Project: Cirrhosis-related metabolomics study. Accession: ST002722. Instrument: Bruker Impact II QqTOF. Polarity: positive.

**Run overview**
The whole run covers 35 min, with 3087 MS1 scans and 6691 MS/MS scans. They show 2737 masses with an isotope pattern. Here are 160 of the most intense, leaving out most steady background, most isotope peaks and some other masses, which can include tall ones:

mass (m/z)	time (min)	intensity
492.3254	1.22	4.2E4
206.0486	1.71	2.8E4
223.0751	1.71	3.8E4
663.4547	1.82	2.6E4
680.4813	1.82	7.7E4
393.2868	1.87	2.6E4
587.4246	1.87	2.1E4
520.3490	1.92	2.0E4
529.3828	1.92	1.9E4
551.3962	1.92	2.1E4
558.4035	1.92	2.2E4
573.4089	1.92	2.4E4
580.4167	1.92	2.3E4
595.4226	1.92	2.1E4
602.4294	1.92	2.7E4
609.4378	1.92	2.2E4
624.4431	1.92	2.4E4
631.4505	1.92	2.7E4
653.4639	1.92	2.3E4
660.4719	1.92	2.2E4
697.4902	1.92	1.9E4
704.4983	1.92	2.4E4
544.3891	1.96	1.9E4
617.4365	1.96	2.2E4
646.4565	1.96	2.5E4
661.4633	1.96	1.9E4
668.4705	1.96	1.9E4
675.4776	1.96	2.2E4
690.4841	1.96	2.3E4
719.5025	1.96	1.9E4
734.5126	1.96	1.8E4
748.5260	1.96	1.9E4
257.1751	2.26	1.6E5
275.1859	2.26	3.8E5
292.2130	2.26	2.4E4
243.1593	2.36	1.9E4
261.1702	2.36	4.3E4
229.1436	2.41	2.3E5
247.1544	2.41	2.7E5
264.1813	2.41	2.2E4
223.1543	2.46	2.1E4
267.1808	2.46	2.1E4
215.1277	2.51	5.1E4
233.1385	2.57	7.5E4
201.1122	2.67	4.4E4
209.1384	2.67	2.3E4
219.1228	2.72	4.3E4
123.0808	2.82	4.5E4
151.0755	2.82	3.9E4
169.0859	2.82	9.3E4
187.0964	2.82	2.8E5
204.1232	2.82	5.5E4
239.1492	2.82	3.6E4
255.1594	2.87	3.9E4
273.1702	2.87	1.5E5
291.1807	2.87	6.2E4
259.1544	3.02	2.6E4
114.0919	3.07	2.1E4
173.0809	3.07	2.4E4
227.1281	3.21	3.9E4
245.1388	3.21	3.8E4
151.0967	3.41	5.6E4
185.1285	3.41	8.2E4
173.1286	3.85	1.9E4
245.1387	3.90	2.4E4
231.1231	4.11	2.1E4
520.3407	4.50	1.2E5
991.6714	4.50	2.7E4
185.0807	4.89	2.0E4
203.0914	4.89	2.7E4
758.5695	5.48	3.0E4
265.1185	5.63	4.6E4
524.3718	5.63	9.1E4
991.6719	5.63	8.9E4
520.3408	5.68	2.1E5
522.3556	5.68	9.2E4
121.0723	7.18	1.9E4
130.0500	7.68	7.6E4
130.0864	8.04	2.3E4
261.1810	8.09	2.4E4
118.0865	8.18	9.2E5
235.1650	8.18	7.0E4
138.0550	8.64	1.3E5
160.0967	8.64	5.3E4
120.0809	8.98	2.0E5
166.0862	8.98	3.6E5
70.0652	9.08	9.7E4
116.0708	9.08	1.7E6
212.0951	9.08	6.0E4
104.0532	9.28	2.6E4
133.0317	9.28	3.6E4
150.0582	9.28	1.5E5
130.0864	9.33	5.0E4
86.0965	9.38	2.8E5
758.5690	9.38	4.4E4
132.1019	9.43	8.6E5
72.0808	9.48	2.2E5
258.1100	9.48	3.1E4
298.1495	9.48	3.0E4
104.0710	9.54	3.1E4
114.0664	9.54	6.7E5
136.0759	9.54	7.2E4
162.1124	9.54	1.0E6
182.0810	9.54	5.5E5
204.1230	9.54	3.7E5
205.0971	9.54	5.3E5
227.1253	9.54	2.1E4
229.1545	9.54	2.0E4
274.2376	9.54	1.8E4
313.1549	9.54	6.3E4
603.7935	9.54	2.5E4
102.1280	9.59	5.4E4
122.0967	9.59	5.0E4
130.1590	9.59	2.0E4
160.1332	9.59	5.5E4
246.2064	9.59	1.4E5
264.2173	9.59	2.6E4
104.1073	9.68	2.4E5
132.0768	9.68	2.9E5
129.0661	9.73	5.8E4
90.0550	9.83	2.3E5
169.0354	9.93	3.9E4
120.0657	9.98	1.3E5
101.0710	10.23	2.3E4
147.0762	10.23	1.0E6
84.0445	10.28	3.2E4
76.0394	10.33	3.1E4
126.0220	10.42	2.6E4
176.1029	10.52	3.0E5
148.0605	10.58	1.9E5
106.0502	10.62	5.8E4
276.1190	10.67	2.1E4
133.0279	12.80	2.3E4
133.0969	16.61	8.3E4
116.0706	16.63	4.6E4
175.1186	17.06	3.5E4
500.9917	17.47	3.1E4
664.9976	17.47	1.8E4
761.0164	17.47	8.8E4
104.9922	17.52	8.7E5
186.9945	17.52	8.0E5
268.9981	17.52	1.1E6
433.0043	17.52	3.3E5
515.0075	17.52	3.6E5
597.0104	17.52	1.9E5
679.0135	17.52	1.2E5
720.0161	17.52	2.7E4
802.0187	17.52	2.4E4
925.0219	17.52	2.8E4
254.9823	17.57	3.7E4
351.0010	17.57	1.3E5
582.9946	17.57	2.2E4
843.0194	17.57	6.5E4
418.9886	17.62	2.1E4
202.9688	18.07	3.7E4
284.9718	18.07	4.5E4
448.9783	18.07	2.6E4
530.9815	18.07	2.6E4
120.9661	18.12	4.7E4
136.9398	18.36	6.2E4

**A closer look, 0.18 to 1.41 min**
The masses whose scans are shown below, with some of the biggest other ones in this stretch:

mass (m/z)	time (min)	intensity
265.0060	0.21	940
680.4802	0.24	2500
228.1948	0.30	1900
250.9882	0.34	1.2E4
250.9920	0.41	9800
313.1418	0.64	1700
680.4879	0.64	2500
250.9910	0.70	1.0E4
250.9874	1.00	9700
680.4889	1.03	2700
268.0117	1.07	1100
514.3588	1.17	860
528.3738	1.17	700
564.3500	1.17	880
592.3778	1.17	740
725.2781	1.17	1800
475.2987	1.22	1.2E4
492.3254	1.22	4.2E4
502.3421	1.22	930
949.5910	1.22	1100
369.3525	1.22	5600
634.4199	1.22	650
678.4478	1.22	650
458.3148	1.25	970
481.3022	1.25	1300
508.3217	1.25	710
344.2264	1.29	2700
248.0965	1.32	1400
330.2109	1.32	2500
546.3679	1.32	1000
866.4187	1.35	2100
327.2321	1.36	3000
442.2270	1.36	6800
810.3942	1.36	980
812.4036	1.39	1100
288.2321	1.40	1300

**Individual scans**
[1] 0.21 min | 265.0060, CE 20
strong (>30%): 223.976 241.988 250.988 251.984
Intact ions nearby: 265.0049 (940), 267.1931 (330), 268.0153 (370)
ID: Likely inorganic or metal-containing ion.

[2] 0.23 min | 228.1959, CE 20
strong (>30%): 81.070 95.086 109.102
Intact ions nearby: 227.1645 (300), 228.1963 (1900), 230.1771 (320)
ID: Composition C13H26NO2+; not identified further.
Assigned peaks: m/z 109.102 C8H13+ (C5H13NO2 lost) | m/z 95.086 C7H11+ (C6H15NO2 lost) | m/z 81.070 C6H9+ (C7H17NO2 lost)

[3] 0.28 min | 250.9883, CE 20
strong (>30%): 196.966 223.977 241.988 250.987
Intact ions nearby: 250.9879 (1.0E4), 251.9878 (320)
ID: Likely inorganic or metal-containing ion.

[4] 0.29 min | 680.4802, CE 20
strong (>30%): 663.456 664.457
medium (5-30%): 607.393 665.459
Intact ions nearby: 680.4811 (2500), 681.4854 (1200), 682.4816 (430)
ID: [M+NH4]+ of C42H63O4P; a weak lead is Tris(2,4-di-tert-butylphenyl)phosphate, CC(C)(C)c1ccc(OP(=O)(Oc2ccc(C(C)(C)C)cc2C(C)(C)C)Oc2ccc(C(C)(C)C)cc2C(C)(C)C)c(C(C)(C)C)c1 or something close to it. This spectrum alone may not be enough to confirm it.
Candidates for C42H63O4P [M+NH4]+, with the chance of each: Tris(2,4-di-tert-butylphenyl)phosphate, CC(C)(C)c1ccc(OP(=O)(Oc2ccc(C(C)(C)C)cc2C(C)(C)C)Oc2ccc(C(C)(C)C)cc2C(C)(C)C)c(C(C)(C)C)c1, p=34% | none of these, p=66%
Assigned peaks: m/z 663.456 C42H64O4P+ (NH3 lost) | m/z 607.393 C38H56O4P+ (C4H11N lost)

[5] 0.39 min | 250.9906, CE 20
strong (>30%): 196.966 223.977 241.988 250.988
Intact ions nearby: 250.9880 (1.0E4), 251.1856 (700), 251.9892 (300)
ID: Likely inorganic or metal-containing ion.

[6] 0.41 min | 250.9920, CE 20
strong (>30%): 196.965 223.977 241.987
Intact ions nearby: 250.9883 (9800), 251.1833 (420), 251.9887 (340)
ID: Likely inorganic or metal-containing ion. A better scan would help confirm this.

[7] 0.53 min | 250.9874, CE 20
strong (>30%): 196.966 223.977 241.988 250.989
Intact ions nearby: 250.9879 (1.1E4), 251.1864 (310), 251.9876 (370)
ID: Likely inorganic or metal-containing ion.

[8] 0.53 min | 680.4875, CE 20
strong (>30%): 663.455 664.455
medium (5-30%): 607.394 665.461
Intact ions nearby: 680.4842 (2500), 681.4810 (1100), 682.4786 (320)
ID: Tentative composition C42H67NO4P+.
Assigned peaks: m/z 664.455 C41H63NO4P+ (CH4 lost) | m/z 663.455 C42H64O4P+ (NH3 lost) | m/z 607.394 C38H56O4P+ (C4H11N lost)

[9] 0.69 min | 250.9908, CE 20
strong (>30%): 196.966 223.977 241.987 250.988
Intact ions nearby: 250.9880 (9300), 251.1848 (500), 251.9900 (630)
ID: Likely inorganic or metal-containing ion.

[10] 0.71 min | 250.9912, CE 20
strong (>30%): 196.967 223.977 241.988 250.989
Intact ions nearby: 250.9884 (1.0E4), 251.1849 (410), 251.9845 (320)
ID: Likely inorganic or metal-containing ion.

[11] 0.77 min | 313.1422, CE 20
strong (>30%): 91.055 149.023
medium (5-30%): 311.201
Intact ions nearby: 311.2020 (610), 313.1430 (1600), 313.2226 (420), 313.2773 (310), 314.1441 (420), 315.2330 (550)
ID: [M+H]+ of C19H20O4; probably Benzyl butyl phthalate, CCCCOC(=O)c1ccccc1C(=O)OCc1ccccc1 or a near isomer. A better scan would help confirm this.
Assigned peaks: m/z 149.023 C8H5O3+ (C11H16O lost) | m/z 91.055 C7H7+

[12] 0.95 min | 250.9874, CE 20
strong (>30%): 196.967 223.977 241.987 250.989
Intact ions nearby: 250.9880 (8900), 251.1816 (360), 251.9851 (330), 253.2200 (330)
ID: Likely inorganic or metal-containing ion.

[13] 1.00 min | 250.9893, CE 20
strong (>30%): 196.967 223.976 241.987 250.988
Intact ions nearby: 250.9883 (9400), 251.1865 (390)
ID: Likely inorganic or metal-containing ion.

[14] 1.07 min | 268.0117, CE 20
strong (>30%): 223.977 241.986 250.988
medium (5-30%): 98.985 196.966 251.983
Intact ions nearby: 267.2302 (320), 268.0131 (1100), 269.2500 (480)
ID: Likely inorganic or metal-containing ion.

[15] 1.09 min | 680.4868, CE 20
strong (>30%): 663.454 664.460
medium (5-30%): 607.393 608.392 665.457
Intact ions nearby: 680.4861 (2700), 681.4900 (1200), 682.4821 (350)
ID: [M+NH4]+ of C42H63O4P; a weak lead is Tris(2,4-di-tert-butylphenyl)phosphate, CC(C)(C)c1ccc(OP(=O)(Oc2ccc(C(C)(C)C)cc2C(C)(C)C)Oc2ccc(C(C)(C)C)cc2C(C)(C)C)c(C(C)(C)C)c1 or something close to it.
Candidates for C42H63O4P [M+NH4]+, with the chance of each: Tris(2,4-di-tert-butylphenyl)phosphate, CC(C)(C)c1ccc(OP(=O)(Oc2ccc(C(C)(C)C)cc2C(C)(C)C)Oc2ccc(C(C)(C)C)cc2C(C)(C)C)c(C(C)(C)C)c1, p=33% | none of these, p=67%
Assigned peaks: m/z 664.460 C42H65O4P+• | m/z 663.454 C42H64O4P+ (NH3 lost) | m/z 608.392 C37H55NO4P+ (C5H12 lost) | m/z 607.393 C38H56O4P+ (C4H11N lost)

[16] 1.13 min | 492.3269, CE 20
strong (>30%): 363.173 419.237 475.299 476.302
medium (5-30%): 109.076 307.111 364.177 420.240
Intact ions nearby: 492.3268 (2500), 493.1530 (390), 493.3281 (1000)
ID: [M+NH4]+ of C28H43O4P, probably bis(2,4-ditert-butylphenyl) hydrogen phosphate, CC(C)(C)c1ccc(OP(=O)(O)Oc2ccc(C(C)(C)C)cc2C(C)(C)C)c(C(C)(C)C)c1.
Candidates for C28H43O4P [M+NH4]+, with the chance of each: bis(2,4-ditert-butylphenyl) hydrogen phosphate, CC(C)(C)c1ccc(OP(=O)(O)Oc2ccc(C(C)(C)C)cc2C(C)(C)C)c(C(C)(C)C)c1, p=71% | none of these, p=29%
Assigned peaks: m/z 475.299 C28H44O4P+ (NH3 lost) | m/z 419.237 C24H36O4P+ (C4H11N lost) | m/z 363.173 C20H28O4P+ (C8H19N lost) | m/z 307.111 C16H20O4P+ (C12H27N lost)

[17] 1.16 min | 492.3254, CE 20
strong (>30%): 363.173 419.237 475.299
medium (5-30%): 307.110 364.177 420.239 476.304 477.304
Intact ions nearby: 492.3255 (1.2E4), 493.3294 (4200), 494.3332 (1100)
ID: [M+NH4]+ of C28H43O4P, probably bis(2,4-ditert-butylphenyl) hydrogen phosphate, CC(C)(C)c1ccc(OP(=O)(O)Oc2ccc(C(C)(C)C)cc2C(C)(C)C)c(C(C)(C)C)c1.
Candidates for C28H43O4P [M+NH4]+, with the chance of each: bis(2,4-ditert-butylphenyl) hydrogen phosphate, CC(C)(C)c1ccc(OP(=O)(O)Oc2ccc(C(C)(C)C)cc2C(C)(C)C)c(C(C)(C)C)c1, p=71% | none of these, p=29%
Assigned peaks: m/z 475.299 C28H44O4P+ (NH3 lost) | m/z 419.237 C24H36O4P+ (C4H11N lost) | m/z 363.173 C20H28O4P+ (C8H19N lost) | m/z 307.110 C16H20O4P+ (C12H27N lost)

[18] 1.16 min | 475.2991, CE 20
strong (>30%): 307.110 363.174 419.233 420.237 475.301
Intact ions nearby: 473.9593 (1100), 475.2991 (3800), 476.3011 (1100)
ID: Elutes with scan 16, and together they fit one molecule, C28H43O4P, as [M+NH4]+ there and [M+H]+ here. The ion is then C28H44O4P+.
Candidates for C28H43O4P [M+H]+, with the chance of each: bis(2,4-ditert-butylphenyl) hydrogen phosphate, CC(C)(C)c1ccc(OP(=O)(O)Oc2ccc(C(C)(C)C)cc2C(C)(C)C)c(C(C)(C)C)c1, p=43% | bis(3,5-ditert-butylphenyl) hydrogen phosphate, CC(C)(C)c1cc(OP(=O)(O)Oc2cc(C(C)(C)C)cc(C(C)(C)C)c2)cc(C(C)(C)C)c1, p=7% | bis(3,5-ditert-butyl-4-hydroxyphenyl)phosphinic acid, CC(C)(C)c1cc(P(=O)(O)c2cc(C(C)(C)C)c(O)c(C(C)(C)C)c2)cc(C(C)(C)C)c1O, p=6% | bis(2,6-ditert-butylphenyl) hydrogen phosphate, CC(C)(C)c1cccc(C(C)(C)C)c1OP(=O)(O)Oc1c(C(C)(C)C)cccc1C(C)(C)C, p=5% | bis(2,3-ditert-butylphenyl) hydrogen phosphate, CC(C)(C)c1cccc(OP(=O)(O)Oc2cccc(C(C)(C)C)c2C(C)(C)C)c1C(C)(C)C, p=4% | none of these, p=35%
Assigned peaks: m/z 475.301 C28H44O4P+ (precursor) | m/z 419.233 C24H36O4P+ (C4H8 lost) | m/z 363.174 C20H28O4P+ (C8H16 lost) | m/z 307.110 C16H20O4P+ (C12H24 lost)

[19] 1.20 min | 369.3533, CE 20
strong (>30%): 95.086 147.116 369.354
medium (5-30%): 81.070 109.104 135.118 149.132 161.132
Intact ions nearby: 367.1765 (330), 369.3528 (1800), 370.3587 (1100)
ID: [M+H-H2O]+ of C27H46O; a weak lead is Cholesterol, CC(C)CCCC(C)C1CCC2C3CC=C4CC(O)CCC4(C)C3CCC12C or something close to it.
Candidates, with the chance of each: Cholesterol, CC(C)CCCC(C)C1CCC2C3CC=C4CC(O)CCC4(C)C3CCC12C as [M+H-H2O]+, p=10% | 5beta-cholestane-3alpha,7alpha-diol, CC(C)CCCC(C)C1CCC2C3C(O)CC4CC(O)CCC4(C)C3CCC12C as [M+H-2H2O]+, p=3% | 5-beta-cholestan-3-beta,6-beta-diol, CC(C)CCCC(C)C1CCC2C3CC(O)C4CC(O)CCC4(C)C3CCC12C as [M+H-2H2O]+, p=3% | none of these, p=84%
Assigned peaks: m/z 369.354 C27H45+ (precursor) | m/z 161.132 C12H17+ | m/z 135.118 C10H15+ | m/z 95.086 C7H11+ | m/z 81.070 C6H9+

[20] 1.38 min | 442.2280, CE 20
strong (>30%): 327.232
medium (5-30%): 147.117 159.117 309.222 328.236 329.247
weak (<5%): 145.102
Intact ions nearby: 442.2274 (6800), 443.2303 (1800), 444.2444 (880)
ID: Small ions: 159.117 C12H15+, 147.117 C11H15+.

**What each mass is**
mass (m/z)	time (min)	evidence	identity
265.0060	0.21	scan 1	probably an inorganic or metal-containing ion
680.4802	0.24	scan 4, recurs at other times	tentatively Tris(2,4-di-tert-butylphenyl)phosphate or an isomer, C42H63O4P [M+NH4]+, usually a lab contaminant (perhaps background, or a peak's tail)
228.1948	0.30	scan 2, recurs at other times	C13H26NO2+ (perhaps background, or a peak's tail)
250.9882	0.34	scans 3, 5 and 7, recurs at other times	probably an inorganic or metal-containing ion (perhaps background, or a peak's tail)
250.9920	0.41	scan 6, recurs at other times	probably an inorganic or metal-containing ion (perhaps background, or a peak's tail)
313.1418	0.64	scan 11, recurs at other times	likely Benzyl butyl phthalate or an isomer, C19H20O4 [M+H]+, usually a lab contaminant (perhaps background, or a peak's tail)
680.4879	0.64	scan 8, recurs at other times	tentatively C42H67NO4P+ (perhaps background, or a peak's tail)
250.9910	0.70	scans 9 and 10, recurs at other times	probably an inorganic or metal-containing ion (perhaps background, or a peak's tail)
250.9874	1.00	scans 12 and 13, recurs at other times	probably an inorganic or metal-containing ion (perhaps background, or a peak's tail)
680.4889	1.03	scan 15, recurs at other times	tentatively Tris(2,4-di-tert-butylphenyl)phosphate or an isomer, C42H63O4P [M+NH4]+, usually a lab contaminant (perhaps background, or a peak's tail)
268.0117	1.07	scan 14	probably an inorganic or metal-containing ion
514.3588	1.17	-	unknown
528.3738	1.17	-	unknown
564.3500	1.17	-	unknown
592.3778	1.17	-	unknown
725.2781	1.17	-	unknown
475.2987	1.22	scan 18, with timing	probably [M+H]+ of the molecule that gives 492.3254 (C28H43O4P), usually a lab contaminant
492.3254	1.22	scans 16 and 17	likely bis(2,4-ditert-butylphenyl) hydrogen phosphate, C28H43O4P [M+NH4]+, usually a lab contaminant
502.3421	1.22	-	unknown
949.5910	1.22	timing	probably [2M+H]+ of the molecule that gives 492.3254 (C28H43O4P), usually a lab contaminant
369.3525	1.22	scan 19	tentatively Cholesterol or an isomer, C27H46O [M+H-H2O]+
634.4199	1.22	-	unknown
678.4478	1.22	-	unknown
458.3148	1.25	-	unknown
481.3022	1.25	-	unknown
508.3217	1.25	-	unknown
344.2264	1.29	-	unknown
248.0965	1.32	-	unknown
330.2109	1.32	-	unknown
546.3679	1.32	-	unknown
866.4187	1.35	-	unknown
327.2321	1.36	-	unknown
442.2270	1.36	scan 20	unknown
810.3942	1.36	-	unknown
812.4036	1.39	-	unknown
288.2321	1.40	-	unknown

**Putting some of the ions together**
- At 1.22 min, 3 masses probably come from one molecule, likely bis(2,4-ditert-butylphenyl) hydrogen phosphate (C28H43O4P), usually a lab contaminant: 492.3254 [M+NH4]+, 475.2987 [M+H]+ and 949.5910 [2M+H]+.